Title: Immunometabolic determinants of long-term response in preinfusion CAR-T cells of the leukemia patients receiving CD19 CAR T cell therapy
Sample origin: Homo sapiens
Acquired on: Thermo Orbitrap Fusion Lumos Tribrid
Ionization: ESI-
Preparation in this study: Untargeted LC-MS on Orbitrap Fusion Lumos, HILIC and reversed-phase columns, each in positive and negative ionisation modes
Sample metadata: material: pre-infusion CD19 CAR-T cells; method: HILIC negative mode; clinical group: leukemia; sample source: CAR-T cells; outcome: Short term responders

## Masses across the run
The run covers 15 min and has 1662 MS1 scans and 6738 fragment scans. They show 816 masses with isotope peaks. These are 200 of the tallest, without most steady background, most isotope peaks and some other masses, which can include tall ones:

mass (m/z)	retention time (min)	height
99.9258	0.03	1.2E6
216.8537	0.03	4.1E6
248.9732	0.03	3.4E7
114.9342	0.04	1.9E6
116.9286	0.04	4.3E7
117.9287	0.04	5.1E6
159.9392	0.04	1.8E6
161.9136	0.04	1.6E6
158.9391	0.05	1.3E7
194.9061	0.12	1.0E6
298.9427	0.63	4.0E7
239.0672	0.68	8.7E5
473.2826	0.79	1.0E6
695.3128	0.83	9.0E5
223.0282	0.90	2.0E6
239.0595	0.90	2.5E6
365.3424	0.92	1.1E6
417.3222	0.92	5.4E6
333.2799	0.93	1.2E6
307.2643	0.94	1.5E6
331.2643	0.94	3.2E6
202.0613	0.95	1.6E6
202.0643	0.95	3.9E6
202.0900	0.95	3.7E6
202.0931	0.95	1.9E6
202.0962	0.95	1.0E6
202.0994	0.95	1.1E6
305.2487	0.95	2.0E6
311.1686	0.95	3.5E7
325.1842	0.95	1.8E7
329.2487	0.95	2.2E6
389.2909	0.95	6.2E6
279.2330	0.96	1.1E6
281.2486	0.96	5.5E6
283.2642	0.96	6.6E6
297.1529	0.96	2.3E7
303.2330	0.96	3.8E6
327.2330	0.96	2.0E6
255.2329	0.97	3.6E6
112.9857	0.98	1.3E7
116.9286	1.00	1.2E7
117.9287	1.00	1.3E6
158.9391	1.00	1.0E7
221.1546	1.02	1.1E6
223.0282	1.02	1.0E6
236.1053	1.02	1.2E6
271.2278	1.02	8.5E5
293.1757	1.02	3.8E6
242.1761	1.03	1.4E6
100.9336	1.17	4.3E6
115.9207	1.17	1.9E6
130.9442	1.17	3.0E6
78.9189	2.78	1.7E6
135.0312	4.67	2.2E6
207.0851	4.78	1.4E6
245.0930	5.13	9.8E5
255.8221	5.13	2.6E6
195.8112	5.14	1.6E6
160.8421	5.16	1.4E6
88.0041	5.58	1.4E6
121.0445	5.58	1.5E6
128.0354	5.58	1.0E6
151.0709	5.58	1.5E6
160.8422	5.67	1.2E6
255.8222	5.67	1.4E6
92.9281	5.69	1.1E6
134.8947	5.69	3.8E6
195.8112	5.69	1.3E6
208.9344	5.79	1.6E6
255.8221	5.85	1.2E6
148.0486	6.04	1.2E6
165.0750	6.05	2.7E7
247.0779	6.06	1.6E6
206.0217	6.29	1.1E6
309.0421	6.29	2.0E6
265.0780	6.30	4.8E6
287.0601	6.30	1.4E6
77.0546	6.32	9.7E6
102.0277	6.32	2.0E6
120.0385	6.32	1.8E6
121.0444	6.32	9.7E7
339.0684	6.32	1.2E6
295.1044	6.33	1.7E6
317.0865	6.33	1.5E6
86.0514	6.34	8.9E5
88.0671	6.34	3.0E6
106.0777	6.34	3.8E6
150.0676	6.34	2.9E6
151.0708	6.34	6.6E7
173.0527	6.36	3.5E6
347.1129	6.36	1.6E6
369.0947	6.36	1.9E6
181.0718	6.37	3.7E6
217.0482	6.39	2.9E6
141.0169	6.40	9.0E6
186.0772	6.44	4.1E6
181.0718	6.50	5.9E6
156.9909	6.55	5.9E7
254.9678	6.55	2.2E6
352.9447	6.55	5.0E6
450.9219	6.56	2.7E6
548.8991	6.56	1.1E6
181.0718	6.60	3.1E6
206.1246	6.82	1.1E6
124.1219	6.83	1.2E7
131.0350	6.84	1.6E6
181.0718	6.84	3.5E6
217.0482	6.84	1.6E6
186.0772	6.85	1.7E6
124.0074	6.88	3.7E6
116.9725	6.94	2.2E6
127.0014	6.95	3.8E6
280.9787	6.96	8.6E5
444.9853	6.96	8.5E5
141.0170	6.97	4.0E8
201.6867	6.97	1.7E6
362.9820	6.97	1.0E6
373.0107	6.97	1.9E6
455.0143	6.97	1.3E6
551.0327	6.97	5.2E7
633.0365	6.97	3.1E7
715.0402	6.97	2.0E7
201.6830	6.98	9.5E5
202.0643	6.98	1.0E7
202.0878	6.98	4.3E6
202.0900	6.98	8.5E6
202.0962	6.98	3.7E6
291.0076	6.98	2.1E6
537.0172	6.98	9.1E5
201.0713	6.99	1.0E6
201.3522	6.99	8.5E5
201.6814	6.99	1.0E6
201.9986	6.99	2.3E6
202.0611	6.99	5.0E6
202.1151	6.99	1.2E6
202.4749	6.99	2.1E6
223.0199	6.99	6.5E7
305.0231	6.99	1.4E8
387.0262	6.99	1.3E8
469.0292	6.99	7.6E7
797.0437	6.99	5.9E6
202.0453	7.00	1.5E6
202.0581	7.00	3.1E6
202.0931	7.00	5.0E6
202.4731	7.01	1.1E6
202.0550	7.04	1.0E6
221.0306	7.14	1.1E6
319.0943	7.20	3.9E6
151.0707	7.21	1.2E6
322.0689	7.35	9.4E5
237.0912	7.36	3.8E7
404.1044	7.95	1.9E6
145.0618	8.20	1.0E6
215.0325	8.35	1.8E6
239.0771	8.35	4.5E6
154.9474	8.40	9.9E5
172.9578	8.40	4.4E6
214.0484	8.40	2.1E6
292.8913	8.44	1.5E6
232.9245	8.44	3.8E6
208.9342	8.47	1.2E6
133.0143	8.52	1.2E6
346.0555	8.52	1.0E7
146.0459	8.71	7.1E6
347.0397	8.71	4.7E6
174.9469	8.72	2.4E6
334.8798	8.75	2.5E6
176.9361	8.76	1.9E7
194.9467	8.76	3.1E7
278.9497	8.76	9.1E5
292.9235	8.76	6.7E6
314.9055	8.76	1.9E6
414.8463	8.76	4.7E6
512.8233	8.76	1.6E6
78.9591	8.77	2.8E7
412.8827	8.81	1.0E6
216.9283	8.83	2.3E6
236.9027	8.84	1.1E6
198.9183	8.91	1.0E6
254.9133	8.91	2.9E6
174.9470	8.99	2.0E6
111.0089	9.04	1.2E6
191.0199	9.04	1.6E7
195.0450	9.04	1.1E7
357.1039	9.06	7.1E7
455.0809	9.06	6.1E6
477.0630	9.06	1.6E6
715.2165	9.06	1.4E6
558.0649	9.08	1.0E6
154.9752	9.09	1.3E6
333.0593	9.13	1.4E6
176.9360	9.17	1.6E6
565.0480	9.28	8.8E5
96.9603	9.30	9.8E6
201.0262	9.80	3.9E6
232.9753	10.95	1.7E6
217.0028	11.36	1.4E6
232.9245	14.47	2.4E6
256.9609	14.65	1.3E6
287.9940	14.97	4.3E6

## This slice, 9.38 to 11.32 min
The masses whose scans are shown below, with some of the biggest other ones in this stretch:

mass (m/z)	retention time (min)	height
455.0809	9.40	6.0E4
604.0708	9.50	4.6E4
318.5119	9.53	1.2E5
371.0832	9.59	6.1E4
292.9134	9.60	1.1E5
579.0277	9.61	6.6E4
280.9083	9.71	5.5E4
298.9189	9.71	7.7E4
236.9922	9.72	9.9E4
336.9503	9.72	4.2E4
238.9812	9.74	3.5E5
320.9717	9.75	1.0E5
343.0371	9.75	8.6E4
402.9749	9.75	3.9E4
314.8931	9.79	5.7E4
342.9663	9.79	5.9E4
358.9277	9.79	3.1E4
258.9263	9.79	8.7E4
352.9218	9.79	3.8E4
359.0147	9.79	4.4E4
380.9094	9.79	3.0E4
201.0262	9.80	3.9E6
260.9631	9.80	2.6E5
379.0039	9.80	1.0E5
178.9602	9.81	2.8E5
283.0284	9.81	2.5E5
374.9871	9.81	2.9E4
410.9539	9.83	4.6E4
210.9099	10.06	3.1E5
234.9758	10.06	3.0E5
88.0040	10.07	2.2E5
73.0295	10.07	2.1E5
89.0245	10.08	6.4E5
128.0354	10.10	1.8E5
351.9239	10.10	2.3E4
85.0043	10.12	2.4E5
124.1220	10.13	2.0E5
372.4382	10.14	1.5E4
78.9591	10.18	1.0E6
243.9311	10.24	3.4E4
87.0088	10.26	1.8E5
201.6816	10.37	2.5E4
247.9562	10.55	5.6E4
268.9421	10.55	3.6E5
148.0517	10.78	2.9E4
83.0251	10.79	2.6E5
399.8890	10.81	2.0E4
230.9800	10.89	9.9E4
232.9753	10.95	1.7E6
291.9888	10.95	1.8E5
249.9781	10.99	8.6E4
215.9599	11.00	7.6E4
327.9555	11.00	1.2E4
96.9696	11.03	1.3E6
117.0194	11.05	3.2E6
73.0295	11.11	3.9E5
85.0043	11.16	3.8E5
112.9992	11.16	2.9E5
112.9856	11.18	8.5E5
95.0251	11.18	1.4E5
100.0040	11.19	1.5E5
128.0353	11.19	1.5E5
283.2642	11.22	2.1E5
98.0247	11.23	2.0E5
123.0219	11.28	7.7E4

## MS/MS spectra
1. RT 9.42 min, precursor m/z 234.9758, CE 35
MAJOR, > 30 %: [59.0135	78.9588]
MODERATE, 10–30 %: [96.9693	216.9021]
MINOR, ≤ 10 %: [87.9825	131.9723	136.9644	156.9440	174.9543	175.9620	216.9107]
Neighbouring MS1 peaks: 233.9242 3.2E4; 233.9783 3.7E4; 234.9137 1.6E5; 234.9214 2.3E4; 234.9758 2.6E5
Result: By mass alone: 59.0135 C2H3O2-. Tentative formulas, best first: C6H4ClN2O6-, score 0.41; C5H4N2O7P-, score 0.10. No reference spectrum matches.

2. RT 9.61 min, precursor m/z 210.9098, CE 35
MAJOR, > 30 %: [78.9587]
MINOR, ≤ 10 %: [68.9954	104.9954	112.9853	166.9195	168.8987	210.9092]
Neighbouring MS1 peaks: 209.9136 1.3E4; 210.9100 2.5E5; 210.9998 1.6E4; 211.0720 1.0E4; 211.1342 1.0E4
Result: Likely inorganic or metal-containing ion. Estimated probability 0.80.

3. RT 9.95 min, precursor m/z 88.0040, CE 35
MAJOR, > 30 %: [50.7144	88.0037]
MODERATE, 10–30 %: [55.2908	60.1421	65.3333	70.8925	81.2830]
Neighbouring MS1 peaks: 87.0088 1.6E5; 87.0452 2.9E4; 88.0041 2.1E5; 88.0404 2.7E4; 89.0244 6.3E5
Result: Ion formula C2H2NO3-; adduct and structure open. A better scan would help confirm this.

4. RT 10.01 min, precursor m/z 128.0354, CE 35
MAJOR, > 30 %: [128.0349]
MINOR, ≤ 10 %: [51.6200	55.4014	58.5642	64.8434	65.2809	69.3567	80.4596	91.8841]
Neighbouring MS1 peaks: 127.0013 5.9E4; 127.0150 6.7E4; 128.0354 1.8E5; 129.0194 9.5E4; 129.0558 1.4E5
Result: Ion formula C5H6NO3-; adduct and structure open. A better scan would help confirm this.

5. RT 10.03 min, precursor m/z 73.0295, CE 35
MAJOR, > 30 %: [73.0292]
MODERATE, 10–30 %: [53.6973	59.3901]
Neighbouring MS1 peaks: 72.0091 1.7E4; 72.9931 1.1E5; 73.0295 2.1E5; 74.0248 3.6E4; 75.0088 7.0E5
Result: Ion formula C3H5O2-; adduct and structure open. May be an in-source fragment.

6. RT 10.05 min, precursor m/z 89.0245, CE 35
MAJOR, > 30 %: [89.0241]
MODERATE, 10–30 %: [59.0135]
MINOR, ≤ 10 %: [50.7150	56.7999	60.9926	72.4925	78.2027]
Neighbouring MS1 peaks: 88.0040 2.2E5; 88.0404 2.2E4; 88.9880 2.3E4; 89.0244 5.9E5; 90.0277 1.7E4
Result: Ion C3H5O3-, likely [M-H]- of C3H6O3; structure open. Estimated probability 0.98.
Ranked candidates for C3H6O3 [M-H]-:
- 3-hydroxypropionic acid, O=C(O)CCO: 0.26
- oxetane-2,2-diol, OC1(O)CCO1: 0.06
- Glyceraldehyde, O=CC(O)CO: 0.04
- 3-(hydroxymethyl)oxiran-2-ol, OCC1OC1O: 0.03
- 2-(hydroxymethyl)oxiran-2-ol, OCC1(O)CO1: 0.03
- not listed: 0.58
Assigned peaks:
- 59.0135 = C2H3O2- (loss of CH2O)
- 60.9926 = CHO3- (loss of C2H4)
- 89.0241 = C3H5O3- (precursor)

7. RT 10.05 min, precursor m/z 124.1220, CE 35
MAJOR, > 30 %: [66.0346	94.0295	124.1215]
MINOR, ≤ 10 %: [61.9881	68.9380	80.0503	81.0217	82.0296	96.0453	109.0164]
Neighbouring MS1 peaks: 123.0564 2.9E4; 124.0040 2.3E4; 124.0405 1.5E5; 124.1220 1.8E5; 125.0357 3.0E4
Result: No formula scored well. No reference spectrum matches. The spectrum may be mixed.

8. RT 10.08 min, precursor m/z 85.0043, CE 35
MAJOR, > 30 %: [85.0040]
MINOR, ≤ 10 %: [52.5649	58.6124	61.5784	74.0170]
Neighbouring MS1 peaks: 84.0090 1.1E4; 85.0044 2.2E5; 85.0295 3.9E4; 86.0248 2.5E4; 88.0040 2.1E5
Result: Ion formula C2HN2O2-; adduct and structure open. A better scan would help confirm this.

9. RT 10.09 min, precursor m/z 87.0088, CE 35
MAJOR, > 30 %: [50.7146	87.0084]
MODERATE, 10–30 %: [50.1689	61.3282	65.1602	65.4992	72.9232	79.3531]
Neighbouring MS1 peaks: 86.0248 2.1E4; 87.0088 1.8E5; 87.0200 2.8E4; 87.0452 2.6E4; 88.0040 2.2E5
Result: Ion formula C3H3O3-; adduct and structure open. A better scan would help confirm this. Some main peaks are unassigned, so the spectrum may be mixed.

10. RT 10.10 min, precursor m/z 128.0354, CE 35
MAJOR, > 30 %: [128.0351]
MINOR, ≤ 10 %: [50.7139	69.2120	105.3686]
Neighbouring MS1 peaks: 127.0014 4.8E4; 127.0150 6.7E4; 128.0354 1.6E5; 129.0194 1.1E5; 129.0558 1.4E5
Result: Ion formula C5H6NO3-; adduct and structure open. A better scan would help confirm this.

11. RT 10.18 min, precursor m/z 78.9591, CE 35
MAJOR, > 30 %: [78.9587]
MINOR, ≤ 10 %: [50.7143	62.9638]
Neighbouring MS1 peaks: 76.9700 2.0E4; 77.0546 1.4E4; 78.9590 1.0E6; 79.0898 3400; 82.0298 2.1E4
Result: Ion formula probably CClO2-. A better scan would help confirm this.

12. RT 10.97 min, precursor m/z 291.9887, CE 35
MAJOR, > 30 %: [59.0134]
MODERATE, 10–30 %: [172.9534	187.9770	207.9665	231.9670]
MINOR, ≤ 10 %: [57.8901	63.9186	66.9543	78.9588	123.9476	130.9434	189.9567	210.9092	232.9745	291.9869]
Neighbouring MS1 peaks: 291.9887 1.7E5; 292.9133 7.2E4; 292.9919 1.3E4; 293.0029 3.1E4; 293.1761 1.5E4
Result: Mass differences fit C2H4O2 to 231.9670. By mass alone: 59.0134 C2H3O2-. Tentative formulas, best first: C7H6N3O8S-, score 0.11. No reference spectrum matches.

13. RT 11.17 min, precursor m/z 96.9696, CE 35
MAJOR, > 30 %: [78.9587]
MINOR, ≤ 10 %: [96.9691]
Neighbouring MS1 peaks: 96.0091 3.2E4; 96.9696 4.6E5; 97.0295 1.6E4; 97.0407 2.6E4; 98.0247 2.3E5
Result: Ion formula probably CH2ClO3-. This ion alone may not settle the call. Estimated probability 0.65.
Assigned peaks:
- 78.9587 = CClO2- (loss of H2O)
- 96.9691 = CH2ClO3- (precursor)

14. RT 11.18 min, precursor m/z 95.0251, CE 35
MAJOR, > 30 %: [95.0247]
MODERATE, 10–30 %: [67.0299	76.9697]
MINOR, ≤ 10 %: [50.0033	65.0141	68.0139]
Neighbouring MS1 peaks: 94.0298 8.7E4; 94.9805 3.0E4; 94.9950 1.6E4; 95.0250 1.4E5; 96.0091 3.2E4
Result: Ion C4H3N2O-, likely [M-H]- of C4H4N2O; structure open. Estimated probability 0.99.
Ranked candidates for C4H4N2O [M-H]-:
- Pyrimidone, Oc1ncccn1: 0.33
- 1H-imidazole-5-carbaldehyde, O=Cc1cnc[nH]1: 0.06
- 2-Hydroxypyrazine, O=c1cncc[nH]1: 0.05
- 1H-pyrimidin-6-one, O=c1ccnc[nH]1: 0.05
- not listed: 0.51
Assigned peaks:
- 50.0033 = C3N- (loss of CH3NO)
- 65.0141 = C3HN2- (loss of CH2O)
- 67.0299 = C3H3N2- (loss of CO)
- 68.0139 = C3H2NO- (loss of HCN)
- 95.0247 = C4H3N2O- (precursor)

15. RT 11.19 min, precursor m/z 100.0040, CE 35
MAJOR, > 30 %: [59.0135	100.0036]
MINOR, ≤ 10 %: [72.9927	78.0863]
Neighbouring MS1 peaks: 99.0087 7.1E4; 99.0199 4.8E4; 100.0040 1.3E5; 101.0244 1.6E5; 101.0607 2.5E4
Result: Ion formula C3H2NO3-; adduct and structure open. Some main peaks are unassigned, so the spectrum may be mixed.

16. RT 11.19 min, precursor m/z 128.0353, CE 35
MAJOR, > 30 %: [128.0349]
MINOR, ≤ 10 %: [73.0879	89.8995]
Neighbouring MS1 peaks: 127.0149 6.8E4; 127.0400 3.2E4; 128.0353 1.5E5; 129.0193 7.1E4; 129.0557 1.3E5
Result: Ion formula C5H6NO3-; adduct and structure open. A better scan would help confirm this.

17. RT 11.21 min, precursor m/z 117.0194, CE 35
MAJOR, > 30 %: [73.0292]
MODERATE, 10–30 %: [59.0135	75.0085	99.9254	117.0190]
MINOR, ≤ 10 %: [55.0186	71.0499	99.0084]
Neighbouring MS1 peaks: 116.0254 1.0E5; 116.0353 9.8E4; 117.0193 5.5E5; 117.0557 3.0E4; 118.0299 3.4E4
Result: Tentatively Succinic acid, O=C(O)CCC(=O)O (C4H6O4, [M-H]-). Estimated probability 0.63.
Ranked candidates for C4H6O4 [M-H]-:
- Succinic acid, O=C(O)CCC(=O)O: 0.63
- not listed: 0.37
Assigned peaks:
- 59.0135 = C2H3O2- (loss of C2H2O2)
- 73.0292 = C3H5O2- (loss of CO2)
- 75.0085 = C2H3O3- (loss of C2H2O)
- 99.0084 = C4H3O3- (loss of H2O)
- 117.0190 = C4H5O4- (precursor)

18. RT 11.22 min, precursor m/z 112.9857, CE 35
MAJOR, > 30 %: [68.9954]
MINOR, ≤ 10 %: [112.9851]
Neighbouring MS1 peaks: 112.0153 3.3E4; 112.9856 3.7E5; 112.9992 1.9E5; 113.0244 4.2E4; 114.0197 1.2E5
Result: [M-H]- of C2HF3O2, probably Trifluoroacetic acid, O=C(O)C(F)(F)F. A better scan would help confirm this. Estimated probability 0.77.
Ranked candidates for C2HF3O2 [M-H]-:
- Trifluoroacetic acid, O=C(O)C(F)(F)F: 0.77
- not listed: 0.23
Assigned peaks:
- 68.9954 = CF3- (loss of CO2)
- 112.9851 = C2F3O2- (precursor)

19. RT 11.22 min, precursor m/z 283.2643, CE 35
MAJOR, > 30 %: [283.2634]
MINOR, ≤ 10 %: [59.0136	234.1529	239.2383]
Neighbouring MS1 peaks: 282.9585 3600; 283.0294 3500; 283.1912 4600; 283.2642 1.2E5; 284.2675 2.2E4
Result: Ion C18H35O2-, likely [M-H]- of C18H36O2; structure open. Estimated probability 0.78.
Ranked candidates for C18H36O2 [M-H]-:
- Palmityl acetate, CCCCCCCCCCCCCCCCOC(C)=O: 0.37
- 2-(4,4-dimethylpentan-2-yl)-5,7,7-trimethyloctanoic acid, CC(CCC(C(=O)O)C(C)CC(C)(C)C)CC(C)(C)C: 0.07
- 14-methylpentadecyl acetate, CC(=O)OCCCCCCCCCCCCCC(C)C: 0.04
- not listed: 0.52
Assigned peaks:
- 59.0136 = C2H3O2-
- 239.2383 = C16H31O- (loss of C2H4O)
- 283.2634 = C18H35O2- (precursor)

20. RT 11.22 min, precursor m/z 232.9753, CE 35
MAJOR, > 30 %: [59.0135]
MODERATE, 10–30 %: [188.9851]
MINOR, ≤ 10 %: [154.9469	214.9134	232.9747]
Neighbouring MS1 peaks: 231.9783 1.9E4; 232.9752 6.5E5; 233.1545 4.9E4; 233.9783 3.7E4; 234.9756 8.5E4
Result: Mass differences fit CO2 to 188.9851. By mass alone: 59.0135 C2H3O2-. No formula scored well. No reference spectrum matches.

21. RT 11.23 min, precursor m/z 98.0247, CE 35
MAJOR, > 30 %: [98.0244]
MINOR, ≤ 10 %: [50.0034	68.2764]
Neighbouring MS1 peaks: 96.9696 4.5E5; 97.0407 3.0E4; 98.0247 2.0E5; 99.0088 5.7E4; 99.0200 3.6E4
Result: Ion formula C4H4NO2-; adduct and structure open. A better scan would help confirm this. Estimated probability 0.90.
Ranked candidates for C4H5NO2 [M-H]-:
- Succinimide, O=C1CCC(=O)N1: 0.30
- methyl cyanoacetate, COC(=O)CC#N: 0.03
- not listed: 0.67
Assigned peaks:
- 50.0034 = C3N- (loss of CH4O2)
- 98.0244 = C4H4NO2- (precursor)

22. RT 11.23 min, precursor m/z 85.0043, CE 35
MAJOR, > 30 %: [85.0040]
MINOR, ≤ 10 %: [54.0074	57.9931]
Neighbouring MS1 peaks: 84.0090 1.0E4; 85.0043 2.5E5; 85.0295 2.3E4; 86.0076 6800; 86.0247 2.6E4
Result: Ion C2HN2O2-, likely [M-H]- of C2H2N2O2; structure open. A better scan would help confirm this. Estimated probability 0.86.
Assigned peaks:
- 57.9931 = CNO2- (loss of HCN)
- 85.0040 = C2HN2O2- (precursor)

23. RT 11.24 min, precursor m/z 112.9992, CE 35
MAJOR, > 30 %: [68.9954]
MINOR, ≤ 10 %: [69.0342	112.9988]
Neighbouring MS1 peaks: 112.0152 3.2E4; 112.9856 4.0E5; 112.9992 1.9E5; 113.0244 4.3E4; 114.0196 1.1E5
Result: Ion formula C3HN2O3-; adduct and structure open. Some main peaks are unassigned, so the spectrum may be mixed. The spectrum may be mixed.

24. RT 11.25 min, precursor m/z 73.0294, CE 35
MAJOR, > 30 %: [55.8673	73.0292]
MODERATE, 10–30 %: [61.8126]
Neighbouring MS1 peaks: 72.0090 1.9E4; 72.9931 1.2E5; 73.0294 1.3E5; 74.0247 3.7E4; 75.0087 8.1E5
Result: Ion formula C3H5O2-; adduct and structure open. May be an in-source fragment.

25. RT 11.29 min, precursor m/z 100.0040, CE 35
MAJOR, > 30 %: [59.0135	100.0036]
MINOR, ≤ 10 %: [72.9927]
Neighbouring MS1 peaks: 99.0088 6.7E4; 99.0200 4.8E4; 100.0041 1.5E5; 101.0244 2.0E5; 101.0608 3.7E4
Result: Ion formula C3H2NO3-; adduct and structure open. Some main peaks are unassigned, so the spectrum may be mixed.

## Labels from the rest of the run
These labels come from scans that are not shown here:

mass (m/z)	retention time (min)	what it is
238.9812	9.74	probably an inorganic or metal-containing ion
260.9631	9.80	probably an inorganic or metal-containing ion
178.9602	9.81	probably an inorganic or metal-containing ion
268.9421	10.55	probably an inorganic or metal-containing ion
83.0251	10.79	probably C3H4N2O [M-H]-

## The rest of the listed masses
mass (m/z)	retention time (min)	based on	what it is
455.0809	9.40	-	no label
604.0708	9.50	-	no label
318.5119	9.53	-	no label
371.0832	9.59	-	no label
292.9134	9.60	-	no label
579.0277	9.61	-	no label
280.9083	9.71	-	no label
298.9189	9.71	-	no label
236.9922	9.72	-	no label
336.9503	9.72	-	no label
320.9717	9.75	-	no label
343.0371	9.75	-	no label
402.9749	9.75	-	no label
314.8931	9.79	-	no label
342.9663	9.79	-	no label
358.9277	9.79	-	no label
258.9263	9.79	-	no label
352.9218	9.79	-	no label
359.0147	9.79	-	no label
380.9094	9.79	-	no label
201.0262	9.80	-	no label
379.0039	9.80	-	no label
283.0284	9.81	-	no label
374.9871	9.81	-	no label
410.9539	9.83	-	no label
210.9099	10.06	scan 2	probably an inorganic or metal-containing ion
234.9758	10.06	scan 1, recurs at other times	no label (perhaps background, or a peak's tail)
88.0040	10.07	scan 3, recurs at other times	probably C2H2NO3- (perhaps background, or a peak's tail)
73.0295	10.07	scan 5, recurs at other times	probably C3H5O2- (perhaps background, or a peak's tail)
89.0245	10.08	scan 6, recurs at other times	probably C3H6O3 [M-H]- (perhaps background, or a peak's tail)
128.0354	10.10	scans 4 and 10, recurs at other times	probably C5H6NO3- (perhaps background, or a peak's tail)
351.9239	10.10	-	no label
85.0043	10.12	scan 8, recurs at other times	probably C2HN2O2- (perhaps background, or a peak's tail)
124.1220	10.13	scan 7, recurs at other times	no label (perhaps background, or a peak's tail)
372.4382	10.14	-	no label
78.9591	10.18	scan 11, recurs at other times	tentatively CClO2- (perhaps background, or a peak's tail)
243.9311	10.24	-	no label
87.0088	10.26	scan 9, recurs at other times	probably C3H3O3- (the spectrum may be mixed) (perhaps background, or a peak's tail)
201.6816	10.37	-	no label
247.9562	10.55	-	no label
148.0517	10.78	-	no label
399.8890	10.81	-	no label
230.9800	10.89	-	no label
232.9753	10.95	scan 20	no label
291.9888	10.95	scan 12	no label
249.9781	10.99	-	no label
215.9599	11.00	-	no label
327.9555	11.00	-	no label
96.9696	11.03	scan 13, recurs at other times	tentatively CH2ClO3- (perhaps background, or a peak's tail)
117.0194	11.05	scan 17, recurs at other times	tentatively Succinic acid, C4H6O4 [M-H]- (perhaps background, or a peak's tail)
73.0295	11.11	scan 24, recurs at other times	probably C3H5O2- (perhaps background, or a peak's tail)
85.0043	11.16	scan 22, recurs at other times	probably C2H2N2O2 [M-H]- (perhaps background, or a peak's tail)
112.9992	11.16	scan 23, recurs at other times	probably C3HN2O3- (the spectrum may be mixed) (perhaps background, or a peak's tail)
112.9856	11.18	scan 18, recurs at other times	likely Trifluoroacetic acid, C2HF3O2 [M-H]-, usually a lab contaminant (perhaps background, or a peak's tail)
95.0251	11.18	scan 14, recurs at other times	probably C4H4N2O [M-H]- (perhaps background, or a peak's tail)
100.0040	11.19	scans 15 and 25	probably C3H2NO3- (the spectrum may be mixed)
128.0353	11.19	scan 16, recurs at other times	probably C5H6NO3- (perhaps background, or a peak's tail)
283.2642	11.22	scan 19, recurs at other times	probably C18H36O2 [M-H]- (perhaps background, or a peak's tail)
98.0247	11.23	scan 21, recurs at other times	probably C4H4NO2- (perhaps background, or a peak's tail)
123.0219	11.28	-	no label